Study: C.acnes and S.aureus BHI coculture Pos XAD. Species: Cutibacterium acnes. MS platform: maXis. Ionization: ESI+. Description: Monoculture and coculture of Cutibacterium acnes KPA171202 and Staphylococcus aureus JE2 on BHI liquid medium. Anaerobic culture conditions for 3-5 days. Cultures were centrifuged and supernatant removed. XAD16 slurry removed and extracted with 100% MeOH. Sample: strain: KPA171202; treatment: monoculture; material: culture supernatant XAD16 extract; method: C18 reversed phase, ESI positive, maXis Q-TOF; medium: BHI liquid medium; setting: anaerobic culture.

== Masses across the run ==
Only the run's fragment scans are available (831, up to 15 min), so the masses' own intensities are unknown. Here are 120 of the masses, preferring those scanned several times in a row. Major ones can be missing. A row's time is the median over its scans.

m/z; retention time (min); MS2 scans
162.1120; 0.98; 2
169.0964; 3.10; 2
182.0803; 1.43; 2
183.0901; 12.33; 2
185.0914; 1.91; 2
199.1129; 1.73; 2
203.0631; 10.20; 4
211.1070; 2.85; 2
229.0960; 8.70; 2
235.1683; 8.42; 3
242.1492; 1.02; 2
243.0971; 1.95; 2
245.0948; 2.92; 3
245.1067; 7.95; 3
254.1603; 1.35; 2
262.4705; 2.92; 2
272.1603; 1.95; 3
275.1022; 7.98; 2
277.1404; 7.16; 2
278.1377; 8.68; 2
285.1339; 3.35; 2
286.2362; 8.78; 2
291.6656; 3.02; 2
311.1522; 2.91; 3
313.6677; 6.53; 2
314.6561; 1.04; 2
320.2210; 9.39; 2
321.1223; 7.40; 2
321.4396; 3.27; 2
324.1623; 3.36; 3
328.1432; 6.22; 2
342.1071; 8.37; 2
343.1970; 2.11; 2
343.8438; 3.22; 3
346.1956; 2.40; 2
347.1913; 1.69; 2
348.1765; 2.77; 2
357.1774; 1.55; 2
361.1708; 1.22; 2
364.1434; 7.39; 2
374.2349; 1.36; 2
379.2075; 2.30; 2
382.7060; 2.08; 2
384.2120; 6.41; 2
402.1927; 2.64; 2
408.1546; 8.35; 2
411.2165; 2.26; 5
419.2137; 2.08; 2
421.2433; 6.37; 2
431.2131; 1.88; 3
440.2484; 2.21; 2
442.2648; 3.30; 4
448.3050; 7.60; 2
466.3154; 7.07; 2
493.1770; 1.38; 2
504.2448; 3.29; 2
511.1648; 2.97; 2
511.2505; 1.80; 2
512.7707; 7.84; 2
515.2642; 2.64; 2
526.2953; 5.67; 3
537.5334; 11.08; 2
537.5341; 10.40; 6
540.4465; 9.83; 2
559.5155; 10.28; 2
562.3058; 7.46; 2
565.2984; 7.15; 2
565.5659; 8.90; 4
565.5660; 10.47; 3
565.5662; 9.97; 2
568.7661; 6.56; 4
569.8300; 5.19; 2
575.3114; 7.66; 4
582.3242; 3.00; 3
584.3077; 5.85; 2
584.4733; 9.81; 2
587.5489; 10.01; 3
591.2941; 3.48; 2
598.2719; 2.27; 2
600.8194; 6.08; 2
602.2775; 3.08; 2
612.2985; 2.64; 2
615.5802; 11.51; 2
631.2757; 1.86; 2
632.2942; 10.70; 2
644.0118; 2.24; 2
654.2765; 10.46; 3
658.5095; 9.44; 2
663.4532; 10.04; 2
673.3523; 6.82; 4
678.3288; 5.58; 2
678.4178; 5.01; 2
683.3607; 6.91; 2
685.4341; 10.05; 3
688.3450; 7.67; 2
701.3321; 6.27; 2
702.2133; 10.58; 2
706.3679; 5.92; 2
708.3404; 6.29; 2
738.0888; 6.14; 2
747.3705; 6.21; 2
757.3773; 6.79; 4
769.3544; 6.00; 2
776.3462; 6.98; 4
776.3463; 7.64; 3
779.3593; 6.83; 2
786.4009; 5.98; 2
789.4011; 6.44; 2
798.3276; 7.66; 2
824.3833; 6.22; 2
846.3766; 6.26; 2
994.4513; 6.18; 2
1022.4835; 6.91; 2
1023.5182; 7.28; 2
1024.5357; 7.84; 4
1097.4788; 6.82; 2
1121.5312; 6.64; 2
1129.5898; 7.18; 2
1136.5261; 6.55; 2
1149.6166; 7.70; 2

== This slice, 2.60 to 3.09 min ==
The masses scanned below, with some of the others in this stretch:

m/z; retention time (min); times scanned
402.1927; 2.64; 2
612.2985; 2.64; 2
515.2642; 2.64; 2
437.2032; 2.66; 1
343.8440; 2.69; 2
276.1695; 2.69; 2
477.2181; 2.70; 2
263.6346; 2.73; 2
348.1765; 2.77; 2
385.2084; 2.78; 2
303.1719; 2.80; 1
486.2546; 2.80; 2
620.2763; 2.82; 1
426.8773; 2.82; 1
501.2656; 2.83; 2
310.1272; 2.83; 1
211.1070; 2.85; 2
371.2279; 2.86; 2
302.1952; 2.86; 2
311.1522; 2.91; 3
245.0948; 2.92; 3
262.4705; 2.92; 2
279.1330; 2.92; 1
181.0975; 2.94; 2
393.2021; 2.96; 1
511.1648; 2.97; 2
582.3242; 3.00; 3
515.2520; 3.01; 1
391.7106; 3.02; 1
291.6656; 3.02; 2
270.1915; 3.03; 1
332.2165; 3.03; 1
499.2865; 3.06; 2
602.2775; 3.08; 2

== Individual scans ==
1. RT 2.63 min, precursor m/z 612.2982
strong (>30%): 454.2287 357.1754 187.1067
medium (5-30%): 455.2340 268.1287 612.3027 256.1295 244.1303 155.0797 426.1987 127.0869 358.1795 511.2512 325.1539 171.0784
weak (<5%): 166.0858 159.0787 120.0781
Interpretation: Best ion formula, uncertain: C26H42N7O10+.
Peaks:
- 426.1987 C23H28N3O5+
- 357.1754 C15H25N4O6+
- 325.1539 C19H21N2O3+
- 256.1295 C12H14N7+
- 244.1303 C13H16N4O+•
- 187.1067 C8H15N2O3+
- 166.0858 C9H12NO2+
- 159.0787 C11H11O+
- 127.0869 C6H11N2O+

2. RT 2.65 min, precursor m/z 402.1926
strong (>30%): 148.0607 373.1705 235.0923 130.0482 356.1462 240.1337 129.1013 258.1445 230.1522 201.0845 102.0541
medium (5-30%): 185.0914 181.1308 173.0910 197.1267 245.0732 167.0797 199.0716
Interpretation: By mass alone: 173.0910 C7H13N2O3+, 148.0607 C6H6N5+, 129.1013 C6H13N2O+, 102.0541 C4H8NO2+.

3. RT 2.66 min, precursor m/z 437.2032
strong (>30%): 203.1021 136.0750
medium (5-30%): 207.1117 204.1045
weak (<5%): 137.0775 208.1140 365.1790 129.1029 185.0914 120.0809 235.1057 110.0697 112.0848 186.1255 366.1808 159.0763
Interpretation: Likely formula C20H28N4O7 ([M+H]+, ion C20H29N4O7+). Likely class: Polypeptides.
Structure candidates for C20H28N4O7 [M+H]+, most likely first:
- 0.21 CC(N)C(=O)NC(Cc1ccc(O)cc1)C(=O)N1CCCC1C(=O)NC(CO)C(=O)O (in silico)
- 0.79 none of these
Peaks:
- 207.1117 C11H15N2O2+
- 203.1021 C8H15N2O4+
- 136.0750 C8H10NO+

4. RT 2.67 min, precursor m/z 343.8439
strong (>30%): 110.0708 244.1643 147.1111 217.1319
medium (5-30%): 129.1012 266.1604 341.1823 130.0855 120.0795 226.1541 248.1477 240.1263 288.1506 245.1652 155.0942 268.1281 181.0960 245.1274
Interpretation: By mass alone: 130.0855 C6H12NO2+, 120.0795 C8H10N+, 110.0708 C5H8N3+. Commonly read as 120.0795 (phenylalanine immonium), 110.0708 (histidine immonium), though other structures fit.

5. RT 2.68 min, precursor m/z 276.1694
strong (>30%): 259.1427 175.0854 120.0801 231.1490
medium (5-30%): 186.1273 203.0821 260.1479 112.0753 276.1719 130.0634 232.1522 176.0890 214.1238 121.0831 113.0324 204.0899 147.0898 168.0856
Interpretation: Ion formula C15H22N3O2+; adduct and structure open. Likely class: Carboxylic acids and derivatives.
Structure candidates for C15H21N3O2 [M+H]+, most likely first:
- 0.18 3-(4-aminobutyl)-6-benzylpiperazine-2,5-dione, NCCCCC1NC(=O)C(Cc2ccccc2)NC1=O
- 0.03 CC(C)(N)CC1NC(=O)C(Cc2ccccc2)NC1=O (in silico)
- 0.79 none of these
Peaks:
- 276.1719 precursor
- 259.1427 C15H19N2O2+ (loss of NH3)
- 186.1273 C13H16N+ (loss of C2H6N2O2)
- 175.0854 C10H11N2O+
- 147.0898 C9H11N2+
- 130.0634 C9H8N+
- 120.0801 C8H10N+
- 112.0753 C6H10NO+

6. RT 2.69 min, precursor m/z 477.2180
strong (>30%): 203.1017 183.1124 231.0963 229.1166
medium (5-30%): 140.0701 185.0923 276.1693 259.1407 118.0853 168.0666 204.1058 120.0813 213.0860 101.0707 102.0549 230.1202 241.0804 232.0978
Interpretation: Likely formula C19H32N4O10 ([M+H]+, ion C19H33N4O10+). Likely class: Polypeptides.
Structure candidates for C19H32N4O10 [M+H]+, most likely first:
- 0.14 CC(C)C(NC(=O)C(CCC(=O)O)NC(=O)C(CCC(=O)O)NC(=O)C(N)C(C)O)C(=O)O (in silico)
- 0.86 none of these
Peaks:
- 276.1693 C15H22N3O2+
- 241.0804 C10H13N2O5+
- 231.0963 C9H15N2O5+
- 229.1166 C10H17N2O4+
- 213.0860 C9H13N2O4+
- 203.1017 C8H15N2O4+
- 183.1124 C9H15N2O2+
- 168.0666 C11H8N2+•
- 140.0701 C7H10NO2+
- 118.0853 C5H12NO2+
- 102.0549 C4H8NO2+
- 101.0707 C4H9N2O+

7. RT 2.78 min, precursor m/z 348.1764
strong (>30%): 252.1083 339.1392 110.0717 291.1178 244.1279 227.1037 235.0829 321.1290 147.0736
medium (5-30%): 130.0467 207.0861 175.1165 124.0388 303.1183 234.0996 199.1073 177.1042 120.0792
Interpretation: Mass differences fit C2H7N to 303.1183. By mass alone: 124.0388 C6H6NO2+.

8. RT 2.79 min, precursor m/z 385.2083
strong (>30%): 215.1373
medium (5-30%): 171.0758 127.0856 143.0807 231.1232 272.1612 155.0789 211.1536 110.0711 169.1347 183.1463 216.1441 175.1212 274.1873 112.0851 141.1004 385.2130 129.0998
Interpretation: Best ion formula, uncertain: C17H29N4O6+.
Peaks:
- 231.1232 C14H17NO2+•
- 215.1373 C10H19N2O3+
- 211.1536 C10H19N4O+
- 175.1212 C11H15N2+
- 171.0758 C7H11N2O3+
- 143.0807 C6H11N2O2+
- 127.0856 C6H11N2O+
- 110.0711 C5H8N3+

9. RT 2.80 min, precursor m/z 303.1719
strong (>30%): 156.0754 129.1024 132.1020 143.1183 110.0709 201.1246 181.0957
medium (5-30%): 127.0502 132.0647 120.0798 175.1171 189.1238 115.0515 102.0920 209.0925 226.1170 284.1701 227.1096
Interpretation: By mass alone: 132.0647 C5H10NO3+.

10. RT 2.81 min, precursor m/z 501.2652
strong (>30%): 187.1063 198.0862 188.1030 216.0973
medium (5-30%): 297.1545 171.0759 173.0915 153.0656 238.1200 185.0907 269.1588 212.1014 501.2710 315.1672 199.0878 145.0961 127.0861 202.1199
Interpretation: Best ion formula, uncertain: C21H37N6O8+.
Peaks:
- 297.1545 C13H21N4O4+
- 238.1200 C14H14N4+•
- 216.0973 C8H14N3O4+
- 212.1014 C9H14N3O3+
- 198.0862 C8H12N3O3+
- 187.1063 C8H15N2O3+
- 185.0907 C8H13N2O3+
- 173.0915 C7H13N2O3+
- 171.0759 C7H11N2O3+
- 153.0656 C7H9N2O2+
- 145.0961 C6H13N2O2+
- 127.0861 C6H11N2O+

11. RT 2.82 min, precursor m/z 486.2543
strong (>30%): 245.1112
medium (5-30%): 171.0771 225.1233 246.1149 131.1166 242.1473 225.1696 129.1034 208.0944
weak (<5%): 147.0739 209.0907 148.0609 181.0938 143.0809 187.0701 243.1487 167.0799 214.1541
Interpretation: Ion formula C21H36N5O8+; adduct and structure open.
Peaks:
- 245.1112 C10H17N2O5+
- 225.1696 C11H21N4O+
- 131.1166 C6H15N2O+

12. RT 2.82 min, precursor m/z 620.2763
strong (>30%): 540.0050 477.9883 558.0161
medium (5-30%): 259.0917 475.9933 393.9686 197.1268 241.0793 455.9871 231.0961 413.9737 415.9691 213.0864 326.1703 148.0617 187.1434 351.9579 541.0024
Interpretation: Likely formula C25H41N5O13 ([M+H]+, ion C25H42N5O13+). Much of the strong signal is not assigned to this ion.

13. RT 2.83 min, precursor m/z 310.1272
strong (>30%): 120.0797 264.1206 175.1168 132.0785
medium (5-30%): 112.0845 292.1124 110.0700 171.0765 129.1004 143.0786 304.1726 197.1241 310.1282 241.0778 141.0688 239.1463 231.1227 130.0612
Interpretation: Best ion formula, uncertain: C15H20NO6+. A better scan would help confirm this.

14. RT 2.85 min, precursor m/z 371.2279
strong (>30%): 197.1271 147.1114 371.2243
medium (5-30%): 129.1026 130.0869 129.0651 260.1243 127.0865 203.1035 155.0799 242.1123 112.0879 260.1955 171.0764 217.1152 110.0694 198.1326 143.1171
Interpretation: Likely formula C17H30N4O5 ([M+H]+, ion C17H31N4O5+).
Structure candidates for C17H30N4O5 [M+H]+, most likely first:
- 0.11 Pyroglutamylisoleucyllysine, CCC(C)C(NC(=O)C1CCC(=O)N1)C(=O)NC(CCCCN)C(=O)O
- 0.11 PyroGlu-Leu-Lys, CC(C)CC(NC(=O)C1CCC(=O)N1)C(=O)NC(CCCCN)C(=O)O
- 0.78 none of these
Peaks:
- 371.2243 precursor
- 260.1955 C12H26N3O3+
- 242.1123 C10H16N3O4+
- 203.1035 C11H13N3O+•
- 197.1271 C10H17N2O2+
- 171.0764 C7H11N2O3+
- 155.0799 C7H11N2O2+
- 147.1114 C6H15N2O2+
- 143.1171 C7H15N2O+
- 129.0651 C5H9N2O2+
- 127.0865 C6H11N2O+

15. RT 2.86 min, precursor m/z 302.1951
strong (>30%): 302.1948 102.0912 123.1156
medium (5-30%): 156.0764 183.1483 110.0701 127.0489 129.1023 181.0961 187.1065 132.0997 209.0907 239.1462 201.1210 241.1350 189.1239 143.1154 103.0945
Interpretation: Best ion formula, uncertain: C15H28NO5+.
Structure candidates for C15H27NO5 [M+H]+, most likely first:
- 0.05 CCON1C(C)(C)CC(OC(=O)CCC(=O)O)CC1(C)C
- 0.05 CC1(C)CC(OC(=O)CCC(=O)O)CC(C)(C)N1CCO
- 0.90 none of these
Peaks:
- 302.1948 precursor
- 123.1156 C9H15+
- 102.0912 C5H12NO+

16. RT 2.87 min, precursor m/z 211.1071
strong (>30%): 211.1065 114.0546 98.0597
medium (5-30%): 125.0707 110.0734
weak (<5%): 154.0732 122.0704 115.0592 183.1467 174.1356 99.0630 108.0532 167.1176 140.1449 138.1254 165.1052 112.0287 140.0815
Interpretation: Likely formula C10H14N2O3 ([M+H]+, ion C10H15N2O3+). A better scan would help confirm this.
Peaks:
- 211.1065 precursor
- 167.1176 C9H15N2O+ (loss of CO2)
- 125.0707 C6H9N2O+ (loss of C4H6O2)
- 114.0546 C5H8NO2+ (loss of C5H7NO)
- 98.0597 C5H8NO+

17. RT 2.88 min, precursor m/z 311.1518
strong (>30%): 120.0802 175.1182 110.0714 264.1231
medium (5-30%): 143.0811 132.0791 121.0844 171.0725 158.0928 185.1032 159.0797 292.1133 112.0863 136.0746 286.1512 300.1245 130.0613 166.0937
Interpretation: By mass alone: 143.0811 C6H11N2O2+, 136.0746 C8H10NO+, 120.0802 C8H10N+, 112.0863 C5H10N3+. Commonly read as 120.0802 (phenylalanine immonium), though other structures fit.

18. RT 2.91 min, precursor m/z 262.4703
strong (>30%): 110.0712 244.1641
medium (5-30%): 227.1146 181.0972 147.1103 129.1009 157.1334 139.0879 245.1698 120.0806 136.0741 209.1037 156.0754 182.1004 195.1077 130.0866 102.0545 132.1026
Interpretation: Unknown.

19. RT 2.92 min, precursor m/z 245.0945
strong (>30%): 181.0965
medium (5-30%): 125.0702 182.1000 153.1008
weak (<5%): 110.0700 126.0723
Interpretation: [M+H]+ of C10H16N2O3S; a weak lead is Cyclo(L-Pro-OMet), C[S+]([O-])CCC1NC(=O)C2CCCN2C1=O or something close to it. Likely class: Carboxylic acids and derivatives.
Peaks:
- 181.0965 C9H13N2O2+ (loss of CH4OS)
- 153.1008 C8H13N2O+ (loss of C2H4O2S)
- 125.0702 C6H9N2O+

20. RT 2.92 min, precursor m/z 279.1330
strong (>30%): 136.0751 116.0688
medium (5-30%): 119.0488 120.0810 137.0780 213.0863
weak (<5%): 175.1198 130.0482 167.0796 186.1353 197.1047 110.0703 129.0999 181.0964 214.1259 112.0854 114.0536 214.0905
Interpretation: Likely tyrosyl-proline, NC(Cc1ccc(O)cc1)C(=O)N1CCCC1C(=O)O or a close isomer (C14H18N2O4, [M+H]+). Likely class: Carboxylic acids and derivatives. A better scan would help confirm this.
Structure candidates for C14H18N2O4 [M+H]+, most likely first:
- 0.45 tyrosyl-proline, NC(Cc1ccc(O)cc1)C(=O)N1CCCC1C(=O)O
- 0.55 none of these
Peaks:
- 213.0863 C9H13N2O4+ (loss of C5H6)
- 136.0751 C8H10NO+
- 120.0810 C8H10N+
- 119.0488 C8H7O+

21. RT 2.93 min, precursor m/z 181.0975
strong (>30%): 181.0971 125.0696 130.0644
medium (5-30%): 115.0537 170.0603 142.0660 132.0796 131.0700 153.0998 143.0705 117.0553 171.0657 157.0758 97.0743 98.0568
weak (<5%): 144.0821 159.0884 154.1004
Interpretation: Best ion formula, uncertain: C9H13N2O2+. A better scan would help confirm this.

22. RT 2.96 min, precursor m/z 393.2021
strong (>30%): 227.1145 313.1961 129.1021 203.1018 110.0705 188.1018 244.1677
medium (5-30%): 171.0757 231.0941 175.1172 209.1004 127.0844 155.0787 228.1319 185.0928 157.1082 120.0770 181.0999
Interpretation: By mass alone: 171.0757 C7H11N2O3+, 129.1021 C6H13N2O+, 110.0705 C5H8N3+. Commonly read as 110.0705 (histidine immonium), though other structures fit.

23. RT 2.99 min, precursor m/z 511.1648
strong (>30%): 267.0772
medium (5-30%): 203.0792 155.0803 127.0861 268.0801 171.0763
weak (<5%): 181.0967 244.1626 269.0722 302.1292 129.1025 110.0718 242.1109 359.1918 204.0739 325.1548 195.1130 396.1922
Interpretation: Appears at about the same time as scan 19, and the two masses fit one molecule, C10H16N2O3S, as [M+H]+ there and [2M+Na]+ here. So this ion is probably C20H32N4NaO6S2+.
Peaks:
- 244.1626 C9H23N3NaO3+
- 181.0967 C9H13N2O2+
- 155.0803 C7H11N2O2+
- 127.0861 C6H11N2O+

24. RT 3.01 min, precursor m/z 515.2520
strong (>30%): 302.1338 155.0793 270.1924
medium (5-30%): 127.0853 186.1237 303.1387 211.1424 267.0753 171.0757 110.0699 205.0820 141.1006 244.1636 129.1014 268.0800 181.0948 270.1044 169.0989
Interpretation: By mass alone: 171.0757 C7H11N2O3+, 129.1014 C6H13N2O+.

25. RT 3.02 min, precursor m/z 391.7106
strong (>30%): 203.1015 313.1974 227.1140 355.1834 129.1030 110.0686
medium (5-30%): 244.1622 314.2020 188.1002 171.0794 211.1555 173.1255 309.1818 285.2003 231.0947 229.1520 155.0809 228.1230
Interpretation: By mass alone: 155.0809 C7H11N2O2+.

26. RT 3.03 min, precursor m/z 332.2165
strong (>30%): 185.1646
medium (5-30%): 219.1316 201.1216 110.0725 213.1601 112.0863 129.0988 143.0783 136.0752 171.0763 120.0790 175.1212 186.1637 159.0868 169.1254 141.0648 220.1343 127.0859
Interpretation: Best ion formula, uncertain: C15H30N3O5+. A better scan would help confirm this.
Structure candidates for C15H29N3O5 [M+H]+, most likely first:
- 0.11 Leu-Val-Thr, CC(C)CC(N)C(=O)NC(C(=O)NC(C(=O)O)C(C)O)C(C)C
- 0.89 none of these
Peaks:
- 201.1216 C9H17N2O3+
- 185.1646 C10H21N2O+
- 175.1212 C11H15N2+
- 171.0763 C7H11N2O3+
- 141.0648 C6H9N2O2+
- 136.0752 C8H10NO+
- 127.0859 C6H11N2O+
- 112.0863 C5H10N3+

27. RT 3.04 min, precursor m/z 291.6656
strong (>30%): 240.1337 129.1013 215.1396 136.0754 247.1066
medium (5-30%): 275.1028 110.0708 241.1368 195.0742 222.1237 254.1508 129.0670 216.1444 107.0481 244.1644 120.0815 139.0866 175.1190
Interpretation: Unknown.

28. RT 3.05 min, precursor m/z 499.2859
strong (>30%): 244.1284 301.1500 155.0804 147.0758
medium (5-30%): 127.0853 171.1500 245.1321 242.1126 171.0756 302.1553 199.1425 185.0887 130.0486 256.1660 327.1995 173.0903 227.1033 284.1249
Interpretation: Likely formula C22H38N6O7 ([M+H]+, ion C22H39N6O7+). Likely class: Polypeptides.
Structure candidates for C22H38N6O7 [M+H]+, most likely first:
- 0.17 CC(C)C(N)C(=O)NC(C(=O)NCC(=O)N1CCCC1C(=O)NC(CCC(N)=O)C(=O)O)C(C)C (in silico)
- 0.83 none of these
Peaks:
- 327.1995 C15H27N4O4+
- 244.1284 C10H18N3O4+
- 242.1126 C10H16N3O4+
- 227.1033 C11H11N6+
- 199.1425 C10H19N2O2+
- 173.0903 C7H13N2O3+
- 171.0756 C7H11N2O3+
- 155.0804 C7H11N2O2+
- 147.0758 C5H11N2O3+
- 130.0486 C5H8NO3+
- 127.0853 C6H11N2O+

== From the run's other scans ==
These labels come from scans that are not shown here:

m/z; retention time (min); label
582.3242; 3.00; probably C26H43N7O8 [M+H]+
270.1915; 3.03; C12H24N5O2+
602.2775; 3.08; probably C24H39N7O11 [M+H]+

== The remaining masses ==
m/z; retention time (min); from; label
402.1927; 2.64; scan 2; not assigned
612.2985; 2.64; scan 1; tentatively C26H42N7O10+
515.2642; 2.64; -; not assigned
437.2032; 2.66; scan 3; probably C20H28N4O7 [M+H]+
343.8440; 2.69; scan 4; not assigned
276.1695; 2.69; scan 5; C15H22N3O2+
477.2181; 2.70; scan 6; probably C19H32N4O10 [M+H]+
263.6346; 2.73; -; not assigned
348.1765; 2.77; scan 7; not assigned
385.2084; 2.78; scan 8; tentatively C17H29N4O6+
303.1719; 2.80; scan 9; not assigned
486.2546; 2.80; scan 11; C21H36N5O8+
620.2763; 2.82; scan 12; probably C25H41N5O13 [M+H]+ (the spectrum may be mixed)
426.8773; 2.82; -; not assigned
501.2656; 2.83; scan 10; tentatively C21H37N6O8+
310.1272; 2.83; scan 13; tentatively C15H20NO6+
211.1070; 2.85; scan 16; probably C10H14N2O3 [M+H]+
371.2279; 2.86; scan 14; probably C17H30N4O5 [M+H]+
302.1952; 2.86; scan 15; tentatively C15H28NO5+
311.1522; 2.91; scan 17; not assigned
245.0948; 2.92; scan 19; tentatively Cyclo(L-Pro-OMet) or an isomer, C10H16N2O3S [M+H]+
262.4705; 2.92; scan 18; not assigned
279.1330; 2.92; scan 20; likely tyrosyl-proline or an isomer, C14H18N2O4 [M+H]+
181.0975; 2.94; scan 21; tentatively C9H13N2O2+
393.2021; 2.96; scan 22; not assigned
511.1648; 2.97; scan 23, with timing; probably [2M+Na]+ of the molecule that gives 245.0948 (tentatively Cyclo(L-Pro-OMet) or an isomer)
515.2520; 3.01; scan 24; not assigned
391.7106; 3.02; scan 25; not assigned
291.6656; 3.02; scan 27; not assigned
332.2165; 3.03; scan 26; tentatively C15H30N3O5+
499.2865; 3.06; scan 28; probably C22H38N6O7 [M+H]+

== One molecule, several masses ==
- At 2.92 min, 2 masses probably come from one molecule, tentatively Cyclo(L-Pro-OMet) or an isomer (C10H16N2O3S): 245.0948 [M+H]+ and 511.1648 [2M+Na]+.